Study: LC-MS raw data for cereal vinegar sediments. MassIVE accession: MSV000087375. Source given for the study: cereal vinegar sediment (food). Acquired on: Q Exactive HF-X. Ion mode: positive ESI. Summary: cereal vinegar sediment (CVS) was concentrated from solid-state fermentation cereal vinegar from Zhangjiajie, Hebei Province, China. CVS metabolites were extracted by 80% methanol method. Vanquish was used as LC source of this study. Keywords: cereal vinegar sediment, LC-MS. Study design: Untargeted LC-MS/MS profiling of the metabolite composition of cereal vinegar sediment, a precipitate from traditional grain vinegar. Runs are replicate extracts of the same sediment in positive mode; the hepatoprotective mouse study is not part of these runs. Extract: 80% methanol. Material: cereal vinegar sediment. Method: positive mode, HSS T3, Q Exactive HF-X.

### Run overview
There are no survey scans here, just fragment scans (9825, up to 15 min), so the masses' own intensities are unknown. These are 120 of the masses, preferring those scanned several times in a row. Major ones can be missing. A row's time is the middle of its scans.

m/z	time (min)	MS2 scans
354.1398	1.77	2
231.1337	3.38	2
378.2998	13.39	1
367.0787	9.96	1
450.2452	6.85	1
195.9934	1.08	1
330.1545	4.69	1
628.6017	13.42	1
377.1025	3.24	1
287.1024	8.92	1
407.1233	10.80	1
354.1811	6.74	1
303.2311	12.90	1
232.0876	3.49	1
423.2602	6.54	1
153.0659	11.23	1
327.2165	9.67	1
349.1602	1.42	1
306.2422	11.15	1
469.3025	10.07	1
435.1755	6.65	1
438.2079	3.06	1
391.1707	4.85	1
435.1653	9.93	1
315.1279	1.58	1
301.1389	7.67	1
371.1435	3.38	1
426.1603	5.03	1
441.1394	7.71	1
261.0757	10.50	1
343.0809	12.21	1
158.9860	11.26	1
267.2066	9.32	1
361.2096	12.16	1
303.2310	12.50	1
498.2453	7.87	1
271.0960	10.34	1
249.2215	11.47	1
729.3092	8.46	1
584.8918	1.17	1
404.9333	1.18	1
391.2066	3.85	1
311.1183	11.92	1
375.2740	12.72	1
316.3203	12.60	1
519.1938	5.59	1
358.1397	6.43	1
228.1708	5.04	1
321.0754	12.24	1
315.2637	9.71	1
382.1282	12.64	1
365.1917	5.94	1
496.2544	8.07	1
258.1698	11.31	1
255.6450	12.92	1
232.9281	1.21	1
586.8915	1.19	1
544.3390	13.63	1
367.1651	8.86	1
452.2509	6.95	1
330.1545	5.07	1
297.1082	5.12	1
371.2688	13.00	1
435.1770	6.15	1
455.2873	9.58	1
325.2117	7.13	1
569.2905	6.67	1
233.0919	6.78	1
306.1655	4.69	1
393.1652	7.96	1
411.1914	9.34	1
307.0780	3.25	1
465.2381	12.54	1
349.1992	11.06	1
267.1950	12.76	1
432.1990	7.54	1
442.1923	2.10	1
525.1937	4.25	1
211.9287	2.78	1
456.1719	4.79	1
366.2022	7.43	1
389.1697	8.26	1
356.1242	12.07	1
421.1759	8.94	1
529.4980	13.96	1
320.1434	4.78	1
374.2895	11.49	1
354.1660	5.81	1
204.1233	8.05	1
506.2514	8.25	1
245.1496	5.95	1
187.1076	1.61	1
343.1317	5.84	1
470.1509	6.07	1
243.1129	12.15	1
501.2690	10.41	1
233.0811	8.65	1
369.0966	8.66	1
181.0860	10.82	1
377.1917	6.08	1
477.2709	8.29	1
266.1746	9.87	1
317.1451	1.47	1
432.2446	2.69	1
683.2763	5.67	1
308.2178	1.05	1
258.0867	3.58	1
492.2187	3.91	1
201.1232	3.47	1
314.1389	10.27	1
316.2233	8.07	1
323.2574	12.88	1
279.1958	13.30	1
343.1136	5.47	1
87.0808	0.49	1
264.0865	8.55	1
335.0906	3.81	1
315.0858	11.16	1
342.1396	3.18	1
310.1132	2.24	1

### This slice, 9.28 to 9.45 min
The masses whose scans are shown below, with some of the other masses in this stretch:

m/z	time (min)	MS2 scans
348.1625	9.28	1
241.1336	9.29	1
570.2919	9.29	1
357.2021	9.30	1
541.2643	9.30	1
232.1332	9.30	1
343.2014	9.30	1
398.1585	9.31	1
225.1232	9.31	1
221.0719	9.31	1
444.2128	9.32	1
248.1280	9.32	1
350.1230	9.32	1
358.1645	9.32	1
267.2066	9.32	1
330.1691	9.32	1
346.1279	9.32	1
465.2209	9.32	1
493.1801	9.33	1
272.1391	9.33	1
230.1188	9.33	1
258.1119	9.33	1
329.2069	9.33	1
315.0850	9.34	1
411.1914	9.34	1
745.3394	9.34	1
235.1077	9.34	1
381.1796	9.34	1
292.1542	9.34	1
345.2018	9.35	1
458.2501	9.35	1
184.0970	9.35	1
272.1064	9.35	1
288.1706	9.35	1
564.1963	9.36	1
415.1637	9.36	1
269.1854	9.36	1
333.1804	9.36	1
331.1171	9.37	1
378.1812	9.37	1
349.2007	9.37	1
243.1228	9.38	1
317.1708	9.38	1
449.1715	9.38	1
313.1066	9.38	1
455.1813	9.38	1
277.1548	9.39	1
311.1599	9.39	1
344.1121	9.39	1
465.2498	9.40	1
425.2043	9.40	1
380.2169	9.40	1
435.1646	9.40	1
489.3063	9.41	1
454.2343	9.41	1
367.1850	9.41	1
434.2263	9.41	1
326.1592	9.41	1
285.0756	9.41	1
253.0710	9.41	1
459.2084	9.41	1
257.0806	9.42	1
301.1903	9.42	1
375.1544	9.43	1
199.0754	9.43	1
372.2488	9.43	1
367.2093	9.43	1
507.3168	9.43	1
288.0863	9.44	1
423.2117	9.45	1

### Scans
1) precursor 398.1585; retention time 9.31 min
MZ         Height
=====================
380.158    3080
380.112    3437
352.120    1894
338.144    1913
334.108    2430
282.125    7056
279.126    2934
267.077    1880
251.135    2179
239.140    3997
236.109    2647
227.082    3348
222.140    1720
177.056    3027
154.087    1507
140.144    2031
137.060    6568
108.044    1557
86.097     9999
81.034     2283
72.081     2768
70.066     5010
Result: Small ions: 140.144 C9H18N+, 86.097 C5H12N+, 81.034 C5H5O+, 72.081 C4H10N+, 70.066 C4H8N+. Often a marker: 86.097 (leucine or isoleucine immonium), 70.066 (proline immonium); isomers are possible.

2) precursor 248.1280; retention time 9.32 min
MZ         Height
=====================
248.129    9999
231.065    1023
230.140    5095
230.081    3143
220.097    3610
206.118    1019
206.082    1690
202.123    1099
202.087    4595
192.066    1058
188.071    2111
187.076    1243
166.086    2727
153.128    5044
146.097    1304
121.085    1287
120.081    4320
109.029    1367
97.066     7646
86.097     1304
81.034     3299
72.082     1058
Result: C14H18NO3+; most likely C14H17NO3 as [M+H]+. No structure assigned.
Assigned peaks: 72.082 C4H10N+ | 81.034 C5H5O+ | 86.097 C5H12N+ | 97.066 C6H9O+ | 109.029 C6H5O2+ | 120.081 C8H10N+ | 146.097 C10H12N+ | 166.086 C9H12NO2+ (C5H6O lost) | 187.076 C12H11O2+ (C2H7NO lost) | 188.071 C11H10NO2+ (C3H8O lost) | 192.066 C10H10NO3+ (C4H8 lost) | 202.087 C12H12NO2+ (C2H6O lost) | 202.123 C13H16NO+ (CH2O2 lost) | 206.082 C11H12NO3+ (C3H6 lost) | 206.118 C12H16NO2+ (C2H2O lost) | 220.097 C12H14NO3+ (C2H4 lost) | 248.129 C14H18NO3+ (precursor)
Possible structures for C14H17NO3 [M+H]+ (probability): 2-(3-methylbut-2-enoylamino)-3-phenylpropanoic acid, CC(C)=CC(=O)NC(Cc1ccccc1)C(=O)O 0.16 | 2-(pent-2-enoylamino)-3-phenylpropanoic acid, CCC=CC(=O)NC(Cc1ccccc1)C(=O)O (in silico) 0.05 | CC=C(C)C(=O)NC(Cc1ccccc1)C(=O)O (in silico) 0.03 | not listed 0.76

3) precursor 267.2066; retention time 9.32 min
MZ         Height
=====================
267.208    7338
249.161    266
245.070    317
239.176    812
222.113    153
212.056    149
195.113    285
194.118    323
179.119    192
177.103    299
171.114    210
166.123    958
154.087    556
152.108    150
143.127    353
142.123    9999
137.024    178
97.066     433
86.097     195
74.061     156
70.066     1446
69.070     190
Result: Ion formula C15H27N2O2+; adduct and structure open.
Assigned peaks: 70.066 C4H8N+ | 97.066 C6H9O+ | 142.123 C8H16NO+ | 154.087 C8H12NO2+ | 166.123 C10H16NO+ | 239.176 C13H23N2O2+ (C2H4 lost) | 267.208 C15H27N2O2+ (precursor)

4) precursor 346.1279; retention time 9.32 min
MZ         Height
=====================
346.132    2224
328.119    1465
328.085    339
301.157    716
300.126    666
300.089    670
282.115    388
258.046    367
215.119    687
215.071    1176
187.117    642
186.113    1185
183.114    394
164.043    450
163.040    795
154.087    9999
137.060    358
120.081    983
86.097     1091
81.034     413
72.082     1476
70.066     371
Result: C18H20NO6+; most likely C18H19NO6 as [M+H]+. No structure assigned.
Assigned peaks: 72.082 C4H10N+ | 81.034 C5H5O+ | 86.097 C5H12N+ | 120.081 C8H10N+ | 154.087 C8H12NO2+ | 163.040 C9H7O3+ | 215.071 C13H11O3+ | 300.089 C16H14NO5+ (C2H6O lost) | 300.126 C17H18NO4+ (CH2O2 lost) | 328.119 C18H18NO5+ (H2O lost) | 346.132 C18H20NO6+ (precursor)
Possible structures for C18H19NO6 [M+H]+ (probability): O=C(O)C(Cc1ccccc1)NC(Cc1ccc(O)c(O)c1)C(=O)O 0.27 | not listed 0.73

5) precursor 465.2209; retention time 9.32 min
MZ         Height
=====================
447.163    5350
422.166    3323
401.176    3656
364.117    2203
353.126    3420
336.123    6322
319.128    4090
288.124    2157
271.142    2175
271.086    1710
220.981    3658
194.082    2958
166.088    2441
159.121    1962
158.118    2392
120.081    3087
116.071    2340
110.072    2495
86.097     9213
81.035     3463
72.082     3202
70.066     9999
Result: Small ions: 166.088 C9H12NO2+, 158.118 C8H16NO2+, 120.081 C8H10N+, 116.071 C5H10NO2+, 110.072 C5H8N3+, 86.097 C5H12N+, 81.035 C5H5O+, 72.082 C4H10N+. Often a marker: 120.081 (phenylalanine immonium), 110.072 (histidine immonium), 86.097 (leucine or isoleucine immonium); isomers are possible.

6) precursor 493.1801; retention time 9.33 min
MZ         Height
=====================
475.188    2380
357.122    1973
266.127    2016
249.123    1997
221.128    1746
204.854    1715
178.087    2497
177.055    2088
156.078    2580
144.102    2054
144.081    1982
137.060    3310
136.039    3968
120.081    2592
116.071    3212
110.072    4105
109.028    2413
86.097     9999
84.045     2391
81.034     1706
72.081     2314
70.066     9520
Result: Small ions: 156.078 C6H10N3O2+, 144.081 C10H10N+, 120.081 C8H10N+, 116.071 C5H10NO2+, 110.072 C5H8N3+, 86.097 C5H12N+, 84.045 C4H6NO+, 81.034 C5H5O+, 72.081 C4H10N+, 70.066 C4H8N+. Often a marker: 120.081 (phenylalanine immonium), 110.072 (histidine immonium), 86.097 (leucine or isoleucine immonium); isomers are possible.

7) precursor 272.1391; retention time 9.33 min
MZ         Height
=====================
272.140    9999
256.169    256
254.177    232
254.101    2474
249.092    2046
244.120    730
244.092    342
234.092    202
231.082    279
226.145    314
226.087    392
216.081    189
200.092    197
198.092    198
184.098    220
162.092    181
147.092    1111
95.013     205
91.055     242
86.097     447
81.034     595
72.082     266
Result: Small ions: 147.092 C9H11N2+, 95.013 C5H3O2+, 91.055 C7H7+, 86.097 C5H12N+, 81.034 C5H5O+, 72.082 C4H10N+. Often a marker: 86.097 (leucine or isoleucine immonium); isomers are possible.

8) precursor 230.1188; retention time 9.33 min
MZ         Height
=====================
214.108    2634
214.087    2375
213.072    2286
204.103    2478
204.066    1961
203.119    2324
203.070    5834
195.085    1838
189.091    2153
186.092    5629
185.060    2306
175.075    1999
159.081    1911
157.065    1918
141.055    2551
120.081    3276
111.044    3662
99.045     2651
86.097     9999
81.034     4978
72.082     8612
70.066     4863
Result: Small ions: 120.081 C8H10N+, 99.045 C5H7O2+, 81.034 C5H5O+, 72.082 C4H10N+, 70.066 C4H8N+. Often a marker: 120.081 (phenylalanine immonium), 70.066 (proline immonium); isomers are possible.

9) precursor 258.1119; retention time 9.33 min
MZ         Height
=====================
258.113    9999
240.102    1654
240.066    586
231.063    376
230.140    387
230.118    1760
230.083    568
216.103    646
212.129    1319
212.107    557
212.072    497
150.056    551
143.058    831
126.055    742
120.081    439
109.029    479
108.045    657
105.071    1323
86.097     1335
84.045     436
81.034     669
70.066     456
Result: Ion formula C15H16NO3+; adduct and structure open.
Assigned peaks: 70.066 C4H8N+ | 81.034 C5H5O+ | 84.045 C4H6NO+ | 105.071 C8H9+ | 108.045 C6H6NO+ | 109.029 C6H5O2+ | 120.081 C8H10N+ | 126.055 C6H8NO2+ | 150.056 C8H8NO2+ | 212.072 C13H10NO2+ (C2H6O lost) | 212.107 C14H14NO+ (CH2O2 lost) | 216.103 C13H14NO2+ (C2H2O lost) | 230.083 C13H12NO3+ (C2H4 lost) | 230.118 C14H16NO2+ (CO lost) | 258.113 C15H16NO3+ (precursor)

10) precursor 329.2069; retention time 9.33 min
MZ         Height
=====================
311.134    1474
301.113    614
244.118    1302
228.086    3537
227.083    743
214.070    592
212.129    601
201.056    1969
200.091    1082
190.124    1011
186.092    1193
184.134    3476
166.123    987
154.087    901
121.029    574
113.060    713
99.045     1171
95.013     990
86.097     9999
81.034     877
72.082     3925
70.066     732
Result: C16H29N2O5+; most likely C16H28N2O5 as [M+H]+. No structure assigned. Likely class: Carboxylic acids and derivatives.
Assigned peaks: 70.066 C4H8N+ | 72.082 C4H10N+ | 81.034 C5H5O+ | 86.097 C5H12N+ | 95.013 C5H3O2+ | 99.045 C5H7O2+ | 113.060 C6H9O2+ | 121.029 C7H5O2+ | 154.087 C8H12NO2+ | 166.123 C10H16NO+ | 184.134 C10H18NO2+ | 212.129 C11H18NO3+ | 244.118 C11H18NO5+ (C5H11N lost)

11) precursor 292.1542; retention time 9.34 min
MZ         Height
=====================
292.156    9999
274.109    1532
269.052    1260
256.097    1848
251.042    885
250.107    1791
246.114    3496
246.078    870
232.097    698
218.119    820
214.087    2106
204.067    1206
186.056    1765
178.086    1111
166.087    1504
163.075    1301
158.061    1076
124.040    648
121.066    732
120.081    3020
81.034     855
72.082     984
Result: C16H22NO4+; most likely C16H21NO4 as [M+H]+. No structure assigned.
Assigned peaks: 72.082 C4H10N+ | 81.034 C5H5O+ | 120.081 C8H10N+ | 121.066 C8H9O+ | 124.040 C6H6NO2+ | 158.061 C10H8NO+ | 163.075 C10H11O2+ | 166.087 C9H12NO2+ | 178.086 C10H12NO2+ | 204.067 C11H10NO3+ (C5H12O lost) | 214.087 C13H12NO2+ | 218.119 C13H16NO2+ (C3H6O2 lost) | 232.097 C13H14NO3+ (C3H8O lost) | 246.114 C14H16NO3+ (C2H6O lost) | 292.156 C16H22NO4+ (precursor)
Possible structures for C16H21NO4 [M+H]+ (probability): Befunolol, CC(=O)c1cc2cccc(OCC(O)CNC(C)C)c2o1 0.09 | CCOC(=O)C=C1NC(C)(C)Cc2cc(OC)c(O)cc21 0.06 | not listed 0.85

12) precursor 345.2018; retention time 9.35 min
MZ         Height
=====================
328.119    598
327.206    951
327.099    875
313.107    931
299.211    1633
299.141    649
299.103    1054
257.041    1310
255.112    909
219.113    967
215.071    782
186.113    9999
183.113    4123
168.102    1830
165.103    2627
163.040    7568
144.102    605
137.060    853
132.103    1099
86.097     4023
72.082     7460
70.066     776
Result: C16H29N2O6+; most likely C16H28N2O6 as [M+H]+. No structure assigned. Likely class: Carboxylic acids and derivatives.
Assigned peaks: 70.066 C4H8N+ | 72.082 C4H10N+ | 86.097 C5H12N+ | 132.103 C6H14NO2+ | 137.060 C8H9O2+ | 144.102 C7H14NO2+ | 163.040 C9H7O3+ | 165.103 C9H13N2O+ | 168.102 C9H14NO2+ | 183.113 C9H15N2O2+ | 186.113 C9H16NO3+

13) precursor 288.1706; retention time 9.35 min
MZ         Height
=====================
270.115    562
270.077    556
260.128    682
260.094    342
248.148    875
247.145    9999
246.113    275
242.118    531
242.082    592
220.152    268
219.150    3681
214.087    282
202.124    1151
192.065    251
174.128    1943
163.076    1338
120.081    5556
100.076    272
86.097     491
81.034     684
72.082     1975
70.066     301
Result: Tentative composition C16H22N3O2+.
Assigned peaks: 72.082 C4H10N+ | 81.034 C5H5O+ | 86.097 C5H12N+ | 120.081 C8H10N+ | 163.076 C10H11O2+ | 174.128 C12H16N+ | 202.124 C13H16NO+ (C3H6N2O lost) | 219.150 C13H19N2O+ (C3H3NO lost) | 242.118 C15H16NO2+ (CH6N2 lost) | 247.145 C14H19N2O2+ (C2H3N lost)

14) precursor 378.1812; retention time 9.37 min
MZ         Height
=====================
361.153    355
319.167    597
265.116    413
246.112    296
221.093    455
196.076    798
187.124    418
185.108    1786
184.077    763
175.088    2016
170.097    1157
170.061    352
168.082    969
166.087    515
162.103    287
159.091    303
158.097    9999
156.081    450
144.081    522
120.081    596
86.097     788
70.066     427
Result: C22H24N3O3+; most likely C22H23N3O3 as [M+H]+. No structure assigned.
Assigned peaks: 70.066 C4H8N+ | 86.097 C5H12N+ | 120.081 C8H10N+ | 144.081 C10H10N+ | 156.081 C11H10N+ | 158.097 C11H12N+ | 166.087 C9H12NO2+ | 168.082 C12H10N+ | 170.097 C12H12N+ | 175.088 C10H11N2O+ | 184.077 C12H10NO+ | 185.108 C12H13N2+ | 187.124 C12H15N2+ | 196.076 C13H10NO+ | 221.093 C11H13N2O3+

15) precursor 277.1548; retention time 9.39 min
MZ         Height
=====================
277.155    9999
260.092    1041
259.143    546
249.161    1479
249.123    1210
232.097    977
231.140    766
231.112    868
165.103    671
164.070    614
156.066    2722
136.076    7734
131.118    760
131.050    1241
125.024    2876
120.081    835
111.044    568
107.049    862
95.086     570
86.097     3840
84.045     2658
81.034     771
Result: Ion formula C15H21N2O3+; adduct and structure open. Likely class: Carboxylic acids and derivatives.
Assigned peaks: 81.034 C5H5O+ | 84.045 C4H6NO+ | 86.097 C5H12N+ | 95.086 C7H11+ | 107.049 C7H7O+ | 111.044 C6H7O2+ | 120.081 C8H10N+ | 125.024 C6H5O3+ | 131.050 C9H7O+ | 131.118 C6H15N2O+ | 136.076 C8H10NO+ | 156.066 C7H10NO3+ | 164.070 C9H10NO2+ | 165.103 C9H13N2O+ | 232.097 C13H14NO3+ (C2H7N lost) | 249.161 C14H21N2O2+ (CO lost) | 277.155 C15H21N2O3+ (precursor)

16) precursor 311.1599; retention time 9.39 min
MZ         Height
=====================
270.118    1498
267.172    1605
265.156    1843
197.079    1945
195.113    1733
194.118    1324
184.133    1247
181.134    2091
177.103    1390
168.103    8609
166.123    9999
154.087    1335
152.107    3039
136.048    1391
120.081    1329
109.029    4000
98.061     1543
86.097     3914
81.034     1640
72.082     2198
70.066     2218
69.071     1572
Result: C15H23N2O5+; most likely C15H22N2O5 as [M+H]+. No structure assigned.
Assigned peaks: 69.071 C5H9+ | 70.066 C4H8N+ | 72.082 C4H10N+ | 81.034 C5H5O+ | 86.097 C5H12N+ | 98.061 C5H8NO+ | 109.029 C6H5O2+ | 120.081 C8H10N+ | 152.107 C9H14NO+ | 154.087 C8H12NO2+ | 166.123 C10H16NO+ | 168.103 C9H14NO2+ | 177.103 C10H13N2O+ | 181.134 C10H17N2O+ | 184.133 C10H18NO2+ | 194.118 C11H16NO2+ | 195.113 C10H15N2O2+ | 265.156 C14H21N2O3+ (CH2O2 lost) | 267.172 C14H23N2O3+ (CO2 lost)

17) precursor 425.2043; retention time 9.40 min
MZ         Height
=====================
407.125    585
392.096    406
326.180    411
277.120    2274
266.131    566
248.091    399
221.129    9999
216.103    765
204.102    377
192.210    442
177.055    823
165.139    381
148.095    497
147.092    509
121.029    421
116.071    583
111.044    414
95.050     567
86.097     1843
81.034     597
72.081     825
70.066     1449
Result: Small ions: 147.092 C9H11N2+, 116.071 C5H10NO2+, 95.050 C6H7O+, 86.097 C5H12N+, 81.034 C5H5O+, 72.081 C4H10N+, 70.066 C4H8N+. Often a marker: 86.097 (leucine or isoleucine immonium); isomers are possible. Formula candidates: C20H25N8O3+, score 0.09.

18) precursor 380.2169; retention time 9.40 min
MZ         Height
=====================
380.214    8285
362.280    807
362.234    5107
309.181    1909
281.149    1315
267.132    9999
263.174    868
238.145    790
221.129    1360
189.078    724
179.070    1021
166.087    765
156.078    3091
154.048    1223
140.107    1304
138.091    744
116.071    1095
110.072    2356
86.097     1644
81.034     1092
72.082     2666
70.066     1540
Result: Small ions: 156.078 C6H10N3O2+, 140.107 C8H14NO+, 116.071 C5H10NO2+, 110.072 C5H8N3+, 86.097 C5H12N+, 81.034 C5H5O+, 72.082 C4H10N+, 70.066 C4H8N+. Often a marker: 110.072 (histidine immonium), 86.097 (leucine or isoleucine immonium), 70.066 (proline immonium); isomers are possible.

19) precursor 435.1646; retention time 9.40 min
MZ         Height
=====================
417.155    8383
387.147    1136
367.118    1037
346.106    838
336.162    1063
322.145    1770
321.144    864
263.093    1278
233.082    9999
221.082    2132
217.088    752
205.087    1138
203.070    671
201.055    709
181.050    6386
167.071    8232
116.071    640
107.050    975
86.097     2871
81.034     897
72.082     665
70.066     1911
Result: Neutral losses: H2O to 417.155. Small ions: 116.071 C5H10NO2+, 107.050 C7H7O+, 86.097 C5H12N+, 81.034 C5H5O+, 70.066 C4H8N+. Often a marker: 86.097 (leucine or isoleucine immonium), 70.066 (proline immonium); isomers are possible.

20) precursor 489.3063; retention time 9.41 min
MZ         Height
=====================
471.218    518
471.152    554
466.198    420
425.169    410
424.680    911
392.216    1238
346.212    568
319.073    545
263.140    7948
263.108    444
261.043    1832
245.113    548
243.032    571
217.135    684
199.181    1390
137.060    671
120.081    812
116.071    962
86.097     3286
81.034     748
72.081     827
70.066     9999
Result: C26H41N4O5+; most likely C26H40N4O5 as [M+H]+. No structure assigned. Likely class: Polypeptides.
Assigned peaks: 70.066 C4H8N+ | 72.081 C4H10N+ | 81.034 C5H5O+ | 86.097 C5H12N+ | 116.071 C5H10NO2+ | 120.081 C8H10N+ | 137.060 C8H9O2+ | 199.181 C11H23N2O+ | 217.135 C13H17N2O+ | 263.108 C18H15O2+ | 263.140 C14H19N2O3+
Possible structures for C26H40N4O5 [M+H]+ (probability): CCC(C)C(NC(=O)C(N)CC(C)C)C(=O)N1CCCC1C(=O)NC(Cc1ccccc1)C(=O)O (in silico) 0.07 | CC(C)CC(N)C(=O)NC(CC(C)C)C(=O)N1CCCC1C(=O)NC(Cc1ccccc1)C(=O)O (in silico) 0.05 | CCC(C)C(N)C(=O)NC(C(=O)N1CCCC1C(=O)NC(Cc1ccccc1)C(=O)O)C(C)CC (in silico) 0.04 | CCC(C)C(N)C(=O)NC(CC(C)C)C(=O)N1CCCC1C(=O)NC(Cc1ccccc1)C(=O)O (in silico) 0.03 | not listed 0.81

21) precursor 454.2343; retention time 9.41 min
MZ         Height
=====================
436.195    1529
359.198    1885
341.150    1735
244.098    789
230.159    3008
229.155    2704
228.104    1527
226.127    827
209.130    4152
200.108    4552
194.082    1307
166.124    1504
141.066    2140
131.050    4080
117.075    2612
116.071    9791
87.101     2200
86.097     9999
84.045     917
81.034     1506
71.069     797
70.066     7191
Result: Small ions: 166.124 C10H16NO+, 141.066 C6H9N2O2+, 116.071 C5H10NO2+, 86.097 C5H12N+, 84.045 C4H6NO+, 81.034 C5H5O+, 70.066 C4H8N+. Often a marker: 86.097 (leucine or isoleucine immonium), 70.066 (proline immonium); isomers are possible. Formula candidates: C25H32N3O5+, score 0.10.

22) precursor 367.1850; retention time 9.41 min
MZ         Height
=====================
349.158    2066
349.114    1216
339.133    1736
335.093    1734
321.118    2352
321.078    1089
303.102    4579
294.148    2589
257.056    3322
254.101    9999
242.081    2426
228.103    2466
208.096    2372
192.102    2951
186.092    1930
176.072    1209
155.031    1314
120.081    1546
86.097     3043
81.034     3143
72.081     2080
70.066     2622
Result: C16H28N2NaO6+; most likely C16H28N2O6 as [M+Na]+. No structure assigned. Another ion of the same compound would help confirm this.
Assigned peaks: 70.066 C4H8N+ | 72.081 C4H10N+ | 81.034 C5H5O+ | 86.097 C5H12N+ | 120.081 C8H10N+ | 176.072 C10H10NO2+ | 186.092 C12H12NO+ | 192.102 C11H14NO2+ | 208.096 C9H15NNaO3+ | 228.103 C14H14NO2+ | 254.101 C10H17NNaO5+ | 294.148 C16H22O5+•

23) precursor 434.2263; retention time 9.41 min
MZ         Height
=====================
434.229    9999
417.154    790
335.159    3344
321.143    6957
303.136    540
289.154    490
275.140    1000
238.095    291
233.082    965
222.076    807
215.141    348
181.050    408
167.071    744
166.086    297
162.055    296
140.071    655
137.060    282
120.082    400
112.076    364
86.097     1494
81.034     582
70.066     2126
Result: Small ions: 140.071 C7H10NO2+, 120.082 C8H10N+, 112.076 C6H10NO+, 86.097 C5H12N+, 81.034 C5H5O+, 70.066 C4H8N+. Often a marker: 86.097 (leucine or isoleucine immonium), 70.066 (proline immonium); isomers are possible.

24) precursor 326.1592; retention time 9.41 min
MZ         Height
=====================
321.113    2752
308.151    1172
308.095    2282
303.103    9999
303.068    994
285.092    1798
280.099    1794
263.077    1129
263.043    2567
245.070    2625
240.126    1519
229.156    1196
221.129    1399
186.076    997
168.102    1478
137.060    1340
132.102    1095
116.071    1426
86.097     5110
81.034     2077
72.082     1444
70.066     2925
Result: Ion formula C16H24NO6+; adduct and structure open. A better scan would help confirm this.

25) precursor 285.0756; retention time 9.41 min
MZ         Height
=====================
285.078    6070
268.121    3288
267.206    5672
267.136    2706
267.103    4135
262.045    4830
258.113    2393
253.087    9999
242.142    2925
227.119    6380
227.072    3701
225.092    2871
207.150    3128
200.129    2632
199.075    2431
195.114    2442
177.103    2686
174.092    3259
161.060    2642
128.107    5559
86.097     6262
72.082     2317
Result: Neutral losses: C3H2O3 to 199.075. Small ions: 128.107 C7H14NO+, 86.097 C5H12N+, 72.082 C4H10N+. Often a marker: 86.097 (leucine or isoleucine immonium); isomers are possible.

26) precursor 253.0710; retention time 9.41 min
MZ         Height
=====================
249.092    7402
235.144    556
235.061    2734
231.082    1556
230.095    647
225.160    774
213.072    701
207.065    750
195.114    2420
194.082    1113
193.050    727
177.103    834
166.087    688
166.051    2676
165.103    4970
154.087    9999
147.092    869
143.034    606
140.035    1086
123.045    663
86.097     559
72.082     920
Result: Neutral losses: H2O to 235.061. Small ions: 123.045 C7H7O2+, 72.082 C4H10N+.

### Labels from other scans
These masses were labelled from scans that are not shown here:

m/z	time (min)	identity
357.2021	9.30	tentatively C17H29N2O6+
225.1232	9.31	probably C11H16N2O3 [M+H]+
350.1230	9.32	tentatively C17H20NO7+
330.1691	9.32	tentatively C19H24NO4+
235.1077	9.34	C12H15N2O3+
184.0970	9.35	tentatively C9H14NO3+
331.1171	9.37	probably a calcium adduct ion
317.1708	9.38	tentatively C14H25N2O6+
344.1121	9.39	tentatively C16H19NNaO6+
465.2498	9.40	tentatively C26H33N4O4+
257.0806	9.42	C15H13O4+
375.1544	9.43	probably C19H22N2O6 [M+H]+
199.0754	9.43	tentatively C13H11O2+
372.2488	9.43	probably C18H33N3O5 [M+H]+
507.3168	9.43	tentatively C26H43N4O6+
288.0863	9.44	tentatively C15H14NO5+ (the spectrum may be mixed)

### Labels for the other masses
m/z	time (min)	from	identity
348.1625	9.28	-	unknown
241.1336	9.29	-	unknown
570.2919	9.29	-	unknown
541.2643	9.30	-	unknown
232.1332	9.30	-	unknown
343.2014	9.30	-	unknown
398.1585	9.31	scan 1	unknown
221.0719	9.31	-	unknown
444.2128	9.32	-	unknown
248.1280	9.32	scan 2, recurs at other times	probably C14H17NO3 [M+H]+ (perhaps background, or a peak's tail)
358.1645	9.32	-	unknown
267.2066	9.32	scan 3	C15H27N2O2+
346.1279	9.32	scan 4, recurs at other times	probably C18H19NO6 [M+H]+ (perhaps background, or a peak's tail)
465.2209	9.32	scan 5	unknown
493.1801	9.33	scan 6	unknown
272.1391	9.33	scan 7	unknown
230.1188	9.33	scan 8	unknown
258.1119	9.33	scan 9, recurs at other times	C15H16NO3+ (perhaps background, or a peak's tail)
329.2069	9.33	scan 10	probably C16H28N2O5 [M+H]+
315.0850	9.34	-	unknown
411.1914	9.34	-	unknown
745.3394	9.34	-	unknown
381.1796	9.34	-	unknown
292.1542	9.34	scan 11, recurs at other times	probably C16H21NO4 [M+H]+ (perhaps background, or a peak's tail)
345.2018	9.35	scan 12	probably C16H28N2O6 [M+H]+
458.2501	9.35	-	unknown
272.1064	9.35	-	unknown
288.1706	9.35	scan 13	tentatively C16H22N3O2+
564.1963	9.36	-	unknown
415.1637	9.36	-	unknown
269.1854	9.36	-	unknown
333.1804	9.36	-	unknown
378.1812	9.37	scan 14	probably C22H23N3O3 [M+H]+
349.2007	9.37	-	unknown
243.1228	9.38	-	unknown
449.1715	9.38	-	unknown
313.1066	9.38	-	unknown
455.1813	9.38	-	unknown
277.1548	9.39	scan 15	C15H21N2O3+
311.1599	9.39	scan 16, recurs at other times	probably C15H22N2O5 [M+H]+ (perhaps background, or a peak's tail)
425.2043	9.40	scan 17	unknown
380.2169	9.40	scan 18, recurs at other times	unknown (perhaps background, or a peak's tail)
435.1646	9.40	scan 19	unknown
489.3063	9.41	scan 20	probably C26H40N4O5 [M+H]+
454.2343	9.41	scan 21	unknown
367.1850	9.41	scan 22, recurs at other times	probably C16H28N2O6 [M+Na]+ (perhaps background, or a peak's tail)
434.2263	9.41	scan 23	unknown
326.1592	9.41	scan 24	probably C16H24NO6+
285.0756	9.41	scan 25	unknown
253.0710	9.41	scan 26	unknown
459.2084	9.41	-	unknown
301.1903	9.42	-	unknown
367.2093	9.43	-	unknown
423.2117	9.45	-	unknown